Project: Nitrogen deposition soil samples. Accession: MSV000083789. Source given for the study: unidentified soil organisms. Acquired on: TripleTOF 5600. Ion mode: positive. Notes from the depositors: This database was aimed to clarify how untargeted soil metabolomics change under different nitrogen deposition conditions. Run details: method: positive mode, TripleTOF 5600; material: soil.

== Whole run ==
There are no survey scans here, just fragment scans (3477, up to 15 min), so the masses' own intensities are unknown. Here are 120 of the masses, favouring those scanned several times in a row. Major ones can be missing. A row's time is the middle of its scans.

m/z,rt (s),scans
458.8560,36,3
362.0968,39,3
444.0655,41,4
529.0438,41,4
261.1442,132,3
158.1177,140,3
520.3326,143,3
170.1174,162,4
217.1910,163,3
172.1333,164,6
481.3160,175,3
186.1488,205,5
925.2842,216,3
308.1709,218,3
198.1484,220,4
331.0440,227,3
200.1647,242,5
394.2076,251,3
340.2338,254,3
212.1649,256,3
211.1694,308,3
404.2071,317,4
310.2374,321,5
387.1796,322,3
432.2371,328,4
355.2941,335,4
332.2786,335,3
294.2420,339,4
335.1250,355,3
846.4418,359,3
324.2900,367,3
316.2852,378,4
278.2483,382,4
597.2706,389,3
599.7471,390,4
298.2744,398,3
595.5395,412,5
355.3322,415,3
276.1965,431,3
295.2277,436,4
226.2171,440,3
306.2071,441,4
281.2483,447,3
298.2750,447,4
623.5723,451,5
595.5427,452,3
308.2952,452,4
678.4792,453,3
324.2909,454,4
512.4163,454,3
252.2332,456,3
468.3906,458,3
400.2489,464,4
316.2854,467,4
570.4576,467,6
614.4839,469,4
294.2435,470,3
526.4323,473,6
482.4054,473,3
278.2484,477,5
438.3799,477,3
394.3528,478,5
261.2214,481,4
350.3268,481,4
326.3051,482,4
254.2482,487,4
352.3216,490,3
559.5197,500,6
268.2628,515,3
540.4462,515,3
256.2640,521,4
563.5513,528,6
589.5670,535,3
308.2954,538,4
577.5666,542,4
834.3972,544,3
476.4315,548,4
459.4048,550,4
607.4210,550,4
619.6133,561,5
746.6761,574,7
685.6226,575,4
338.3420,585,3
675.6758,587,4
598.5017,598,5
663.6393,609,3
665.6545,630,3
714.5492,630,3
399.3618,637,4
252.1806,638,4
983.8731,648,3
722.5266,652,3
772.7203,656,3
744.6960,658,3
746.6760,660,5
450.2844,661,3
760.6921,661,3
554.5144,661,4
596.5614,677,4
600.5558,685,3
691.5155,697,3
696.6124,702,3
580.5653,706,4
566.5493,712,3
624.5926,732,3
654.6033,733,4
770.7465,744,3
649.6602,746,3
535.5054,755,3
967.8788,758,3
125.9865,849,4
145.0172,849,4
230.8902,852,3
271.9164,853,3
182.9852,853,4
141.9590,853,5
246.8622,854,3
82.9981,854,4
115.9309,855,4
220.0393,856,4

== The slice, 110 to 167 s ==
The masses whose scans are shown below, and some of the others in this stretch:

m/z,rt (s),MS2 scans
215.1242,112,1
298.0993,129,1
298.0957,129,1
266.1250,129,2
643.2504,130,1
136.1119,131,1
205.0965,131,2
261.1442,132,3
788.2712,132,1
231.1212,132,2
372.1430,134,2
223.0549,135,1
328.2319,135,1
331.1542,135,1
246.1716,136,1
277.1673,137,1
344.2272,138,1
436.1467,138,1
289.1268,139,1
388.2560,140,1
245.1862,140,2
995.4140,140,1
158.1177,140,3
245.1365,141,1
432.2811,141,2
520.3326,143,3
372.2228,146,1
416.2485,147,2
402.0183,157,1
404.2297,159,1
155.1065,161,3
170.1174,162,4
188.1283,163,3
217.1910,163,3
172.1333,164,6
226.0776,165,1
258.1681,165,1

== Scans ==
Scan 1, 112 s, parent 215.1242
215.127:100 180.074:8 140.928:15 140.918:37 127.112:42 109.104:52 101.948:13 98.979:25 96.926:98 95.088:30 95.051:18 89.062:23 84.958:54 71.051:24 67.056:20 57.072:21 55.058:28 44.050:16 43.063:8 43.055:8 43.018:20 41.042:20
Low-mass fragments fit 67.056 C5H7+, 43.055 C3H7+.

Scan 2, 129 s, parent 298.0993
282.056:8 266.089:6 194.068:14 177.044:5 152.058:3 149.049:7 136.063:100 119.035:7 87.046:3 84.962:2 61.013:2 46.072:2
Tentatively 5'-methylthioadenosine, CSCC1OC(n2cnc3c(N)ncnc32)C(O)C1O or a related isomer (C11H15N5O3S, [M+H]+).
Peak formulas, by exact mass:
119.035: C5H3N4+ (loss of C6H13NO3S)
136.063: C5H6N5+ (loss of C6H10O3S)
177.044: C4H9N4O2S+ (loss of C7H7NO)
194.068: C7H8N5O2+ (loss of C4H8OS)
Candidates for C11H15N5O3S [M+H]+, with the chance of each:
5'-methylthioadenosine, CSCC1OC(n2cnc3c(N)ncnc32)C(O)C1O 0.45
none of these 0.55

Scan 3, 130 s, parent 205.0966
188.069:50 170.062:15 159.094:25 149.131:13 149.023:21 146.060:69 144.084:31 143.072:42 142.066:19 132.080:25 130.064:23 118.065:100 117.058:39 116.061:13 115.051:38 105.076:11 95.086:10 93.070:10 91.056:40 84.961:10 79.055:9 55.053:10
Ion C11H13N2O2+, likely [M+H]+ of C11H12N2O2; structure open.
Peak formulas, by exact mass:
79.055: C6H7+ (loss of C5H6N2O2)
91.056: C7H7+ (loss of C4H6N2O2)
93.070: C7H9+ (loss of C4H4N2O2)
95.086: C7H11+ (loss of C4H2N2O2)
115.051: C4H7N2O2+ (loss of C7H6)
118.065: C8H8N+ (loss of C3H5NO2)
130.064: C9H8N+ (loss of C2H5NO2)
132.080: C9H10N+ (loss of C2H3NO2)
142.066: C10H8N+ (loss of CH5NO2)
146.060: C9H8NO+ (loss of C2H5NO)
188.069: C11H10NO2+ (loss of NH3)
Candidates for C11H12N2O2 [M+H]+, with the chance of each:
Tryptophan, NC(Cc1c[nH]c2ccccc12)C(=O)O 0.42
none of these 0.58

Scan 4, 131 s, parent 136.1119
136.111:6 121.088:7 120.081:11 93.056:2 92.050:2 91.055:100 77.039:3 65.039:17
Ion formula C9H14N+; adduct and structure open.
Peak formulas, by exact mass:
65.039: C5H5+ (loss of C4H9N)
91.055: C7H7+ (loss of C2H7N)
120.081: C8H10N+ (loss of CH4)
136.111: C9H14N+ precursor

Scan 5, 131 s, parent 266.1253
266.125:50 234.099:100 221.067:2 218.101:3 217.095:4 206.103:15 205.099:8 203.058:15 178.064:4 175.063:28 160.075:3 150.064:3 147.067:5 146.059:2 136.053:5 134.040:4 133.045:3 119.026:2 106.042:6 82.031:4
Ion C11H16N5O3+, likely [M+H]+ of C11H15N5O3; structure open.
Peak formulas, by exact mass:
147.067: C7H7N4+ (loss of C4H9NO3)
206.103: C9H12N5O+ (loss of C2H4O2)
234.099: C10H12N5O2+ (loss of CH4O)
266.125: C11H16N5O3+ precursor

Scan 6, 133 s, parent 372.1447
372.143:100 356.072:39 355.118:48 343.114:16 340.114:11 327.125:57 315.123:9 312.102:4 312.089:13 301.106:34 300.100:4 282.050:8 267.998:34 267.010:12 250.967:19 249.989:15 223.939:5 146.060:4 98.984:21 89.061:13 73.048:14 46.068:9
Losses from the precursor: NH3 to 355.118, CH3NO to 327.125. Low-mass fragments fit 89.061 C4H9O2+. Commonly read as 89.061 (polyethylene glycol unit), though other structures fit.

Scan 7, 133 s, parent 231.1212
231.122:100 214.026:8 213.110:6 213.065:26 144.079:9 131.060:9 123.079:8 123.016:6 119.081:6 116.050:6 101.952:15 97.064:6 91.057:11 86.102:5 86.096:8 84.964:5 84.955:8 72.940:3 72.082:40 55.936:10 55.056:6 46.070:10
Losses from the precursor: H2O to 213.110. Low-mass fragments fit 86.096 C5H12N+, 72.082 C4H10N+. Commonly read as 86.096 (leucine or isoleucine immonium), though other structures fit.

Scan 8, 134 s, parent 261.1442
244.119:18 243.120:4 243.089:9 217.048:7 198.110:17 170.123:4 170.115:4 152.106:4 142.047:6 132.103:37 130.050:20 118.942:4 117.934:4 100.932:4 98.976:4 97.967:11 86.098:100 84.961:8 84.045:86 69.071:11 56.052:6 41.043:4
Tentatively gamma-Glutamylleucine, CC(C)CC(NC(=O)CCC(N)C(=O)O)C(=O)O or a related isomer (C11H20N2O5, [M+H]+).
Peak formulas, by exact mass:
69.071: C5H9+ (loss of C6H12N2O5)
84.045: C4H6NO+ (loss of C7H15NO4)
86.098: C5H12N+ (loss of C6H9NO5)
130.050: C5H8NO3+ (loss of C6H13NO2)
132.103: C6H14NO2+ (loss of C5H7NO3)
152.106: C9H14NO+ (loss of C2H7NO4)
244.119: C11H18NO5+ (loss of NH3)

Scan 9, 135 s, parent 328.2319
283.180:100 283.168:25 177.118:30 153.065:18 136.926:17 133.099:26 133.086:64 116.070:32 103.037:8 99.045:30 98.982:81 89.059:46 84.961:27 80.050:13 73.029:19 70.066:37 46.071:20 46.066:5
Ion formula probably C14H34NO7+. This scan alone may not settle the call. Much of the strong signal is not assigned to this ion.

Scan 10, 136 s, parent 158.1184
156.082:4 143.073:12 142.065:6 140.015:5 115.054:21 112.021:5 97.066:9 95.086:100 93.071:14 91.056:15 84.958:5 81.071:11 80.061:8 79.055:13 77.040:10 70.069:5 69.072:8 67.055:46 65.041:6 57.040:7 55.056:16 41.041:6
Ion formula C8H16NO2+; adduct and structure open.
Peak formulas, by exact mass:
55.056: C4H7+ (loss of C4H9NO2)
67.055: C5H7+ (loss of C3H9NO2)
77.040: C6H5+
79.055: C6H7+
81.071: C6H9+ (loss of C2H7NO2)
91.056: C7H7+
93.071: C7H9+
95.086: C7H11+ (loss of CH5NO2)
97.066: C6H9O+ (loss of C2H7NO)

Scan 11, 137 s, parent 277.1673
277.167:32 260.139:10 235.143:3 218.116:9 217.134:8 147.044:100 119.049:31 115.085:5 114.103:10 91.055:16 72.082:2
[M+H]+, C14H20N4O2, NC(N)=NCCCCNC(=O)C=Cc1ccc(O)cc1, Coumaroyl agmatine [level 2].
Peak formulas, by exact mass:
72.082: C4H10N+
91.055: C7H7+ benzyl/tropylium
114.103: C5H12N3+ (*CCCCN=C(N)N)
115.085: C5H11N2O+ (loss of C9H10N2O)
119.049: C8H7O+ (*C=Cc1ccc(O)cc1)
147.044: C9H7O2+ coumaroyl acylium
217.134: C13H17N2O+ (loss of CH4N2O)
235.143: C13H19N2O2+ (loss of CH2N2)
260.139: C14H18N3O2+ (loss of NH3)
277.167: C14H21N4O2+ precursor

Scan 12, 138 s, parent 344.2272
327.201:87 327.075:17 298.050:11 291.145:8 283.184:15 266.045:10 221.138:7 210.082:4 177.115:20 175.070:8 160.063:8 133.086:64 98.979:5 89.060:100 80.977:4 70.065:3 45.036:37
Ion formula probably C14H34NO8+. This scan alone may not settle the call.
Peak formulas, by exact mass:
89.060: C4H9O2+
133.086: C6H13O3+
327.201: C14H31O8+ (loss of NH3)

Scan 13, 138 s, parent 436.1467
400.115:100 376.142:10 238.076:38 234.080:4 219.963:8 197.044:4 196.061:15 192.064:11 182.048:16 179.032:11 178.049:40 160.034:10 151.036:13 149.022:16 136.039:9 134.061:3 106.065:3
Ion formula C17H26NO12+; adduct and structure open. This scan alone may not settle the call. Much of the strong signal is not assigned to this ion.

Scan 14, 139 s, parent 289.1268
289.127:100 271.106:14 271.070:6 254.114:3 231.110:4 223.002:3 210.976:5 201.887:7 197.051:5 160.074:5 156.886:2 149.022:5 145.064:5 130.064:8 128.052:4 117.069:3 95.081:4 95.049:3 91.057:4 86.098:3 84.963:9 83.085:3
Low-mass fragments fit 83.085 C6H11+.

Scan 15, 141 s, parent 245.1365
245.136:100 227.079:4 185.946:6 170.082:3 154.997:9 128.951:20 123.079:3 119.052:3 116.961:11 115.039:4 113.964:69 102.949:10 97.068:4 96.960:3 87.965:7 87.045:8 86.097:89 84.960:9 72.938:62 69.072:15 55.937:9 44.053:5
Low-mass fragments fit 86.097 C5H12N+. Commonly read as 86.097 (leucine or isoleucine immonium), though other structures fit.

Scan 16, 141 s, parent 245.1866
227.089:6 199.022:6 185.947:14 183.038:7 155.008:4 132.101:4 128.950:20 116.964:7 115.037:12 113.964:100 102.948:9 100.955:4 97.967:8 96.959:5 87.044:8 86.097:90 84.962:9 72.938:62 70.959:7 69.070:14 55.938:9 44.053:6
Ion C12H25N2O3+, likely [M+H]+ of C12H24N2O3; structure open.

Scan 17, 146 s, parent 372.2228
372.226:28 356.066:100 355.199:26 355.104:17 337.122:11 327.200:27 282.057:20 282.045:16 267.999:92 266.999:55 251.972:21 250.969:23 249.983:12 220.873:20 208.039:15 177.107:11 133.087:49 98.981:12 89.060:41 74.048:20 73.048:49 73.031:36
Ion formula probably C15H34NO9+. This scan alone may not settle the call. Much of the strong signal is not assigned to this ion.

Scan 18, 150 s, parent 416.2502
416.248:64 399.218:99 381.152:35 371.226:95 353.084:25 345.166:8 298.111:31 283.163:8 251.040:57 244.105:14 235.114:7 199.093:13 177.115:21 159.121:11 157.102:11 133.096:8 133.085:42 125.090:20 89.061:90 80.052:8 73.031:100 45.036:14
Ion formula probably C17H38NO10+. This scan alone may not settle the call.

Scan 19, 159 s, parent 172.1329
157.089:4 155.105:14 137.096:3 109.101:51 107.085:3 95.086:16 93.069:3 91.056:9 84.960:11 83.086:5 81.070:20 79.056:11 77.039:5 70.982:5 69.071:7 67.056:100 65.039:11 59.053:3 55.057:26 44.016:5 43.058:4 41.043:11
Ion formula C9H18NO2+; adduct and structure open. Much of the strong signal is not assigned to this ion.

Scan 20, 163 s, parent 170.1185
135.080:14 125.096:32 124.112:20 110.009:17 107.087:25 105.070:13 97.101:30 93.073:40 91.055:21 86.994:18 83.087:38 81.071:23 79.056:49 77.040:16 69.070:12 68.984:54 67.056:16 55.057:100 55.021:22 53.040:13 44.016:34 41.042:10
Ion formula C9H16NO2+; adduct and structure open. This scan alone may not settle the call. Much of the strong signal is not assigned to this ion.

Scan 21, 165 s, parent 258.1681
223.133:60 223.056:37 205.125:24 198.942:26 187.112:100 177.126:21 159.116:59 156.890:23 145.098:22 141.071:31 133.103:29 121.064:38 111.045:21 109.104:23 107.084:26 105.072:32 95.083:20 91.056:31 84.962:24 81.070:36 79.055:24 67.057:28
Ion formula probably C13H24NO4+.
Peak formulas, by exact mass:
79.055: C6H7+ (loss of C7H17NO4)
81.070: C6H9+ (loss of C7H15NO4)
91.056: C7H7+
107.084: C8H11+ (loss of C5H13NO4)
111.045: C6H7O2+ (loss of C7H17NO2)
121.064: C8H9O+
133.103: C10H13+
141.071: C11H9+
159.116: C12H15+
177.126: C12H17O+
187.112: C13H15O+
223.133: C13H19O3+ (loss of H2O + NH3)

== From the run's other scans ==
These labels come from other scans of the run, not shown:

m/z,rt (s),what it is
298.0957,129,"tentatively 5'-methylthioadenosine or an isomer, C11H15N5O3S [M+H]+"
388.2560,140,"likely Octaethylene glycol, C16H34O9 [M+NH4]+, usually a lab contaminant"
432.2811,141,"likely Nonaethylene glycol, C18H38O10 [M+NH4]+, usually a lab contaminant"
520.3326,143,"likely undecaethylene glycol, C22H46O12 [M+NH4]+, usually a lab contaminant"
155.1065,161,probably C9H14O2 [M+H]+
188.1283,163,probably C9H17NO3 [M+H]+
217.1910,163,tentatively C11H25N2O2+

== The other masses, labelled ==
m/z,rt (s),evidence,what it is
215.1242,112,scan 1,unassigned
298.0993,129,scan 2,"tentatively 5'-methylthioadenosine or an isomer, C11H15N5O3S [M+H]+"
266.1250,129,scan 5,probably C11H15N5O3 [M+H]+
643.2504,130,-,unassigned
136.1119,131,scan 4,C9H14N+
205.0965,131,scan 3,probably C11H12N2O2 [M+H]+
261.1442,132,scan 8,"tentatively gamma-Glutamylleucine or an isomer, C11H20N2O5 [M+H]+"
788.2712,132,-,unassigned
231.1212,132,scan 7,unassigned
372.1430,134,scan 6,unassigned
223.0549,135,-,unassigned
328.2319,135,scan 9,tentatively C14H34NO7+ (the spectrum may be mixed)
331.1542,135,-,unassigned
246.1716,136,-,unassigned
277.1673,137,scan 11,"putatively Coumaroyl agmatine, C14H20N4O2 [M+H]+"
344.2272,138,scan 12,tentatively C14H34NO8+
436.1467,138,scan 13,probably C17H26NO12+ (the spectrum may be mixed)
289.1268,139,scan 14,unassigned
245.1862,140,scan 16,probably C12H24N2O3 [M+H]+
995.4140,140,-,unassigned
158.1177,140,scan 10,C8H16NO2+
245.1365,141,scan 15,unassigned
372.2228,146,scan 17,tentatively C15H34NO9+ (the spectrum may be mixed)
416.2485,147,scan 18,tentatively C17H38NO10+
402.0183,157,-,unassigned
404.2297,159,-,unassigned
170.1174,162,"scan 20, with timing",probably [M+H-H2O]+ of the molecule that gives 188.1283 (C9H17NO3)
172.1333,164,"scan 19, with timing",probably [M+NH4]+ of the molecule that gives 155.1065 (C9H14O2)
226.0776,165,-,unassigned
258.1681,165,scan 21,tentatively C13H24NO4+

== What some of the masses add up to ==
- At 161 s, 2 masses probably come from one molecule, C9H14O2: 155.1065 [M+H]+ and 172.1333 [M+NH4]+.
- At 163 s, 2 masses probably come from one molecule, C9H17NO3: 188.1283 [M+H]+ and 170.1174 [M+H-H2O]+.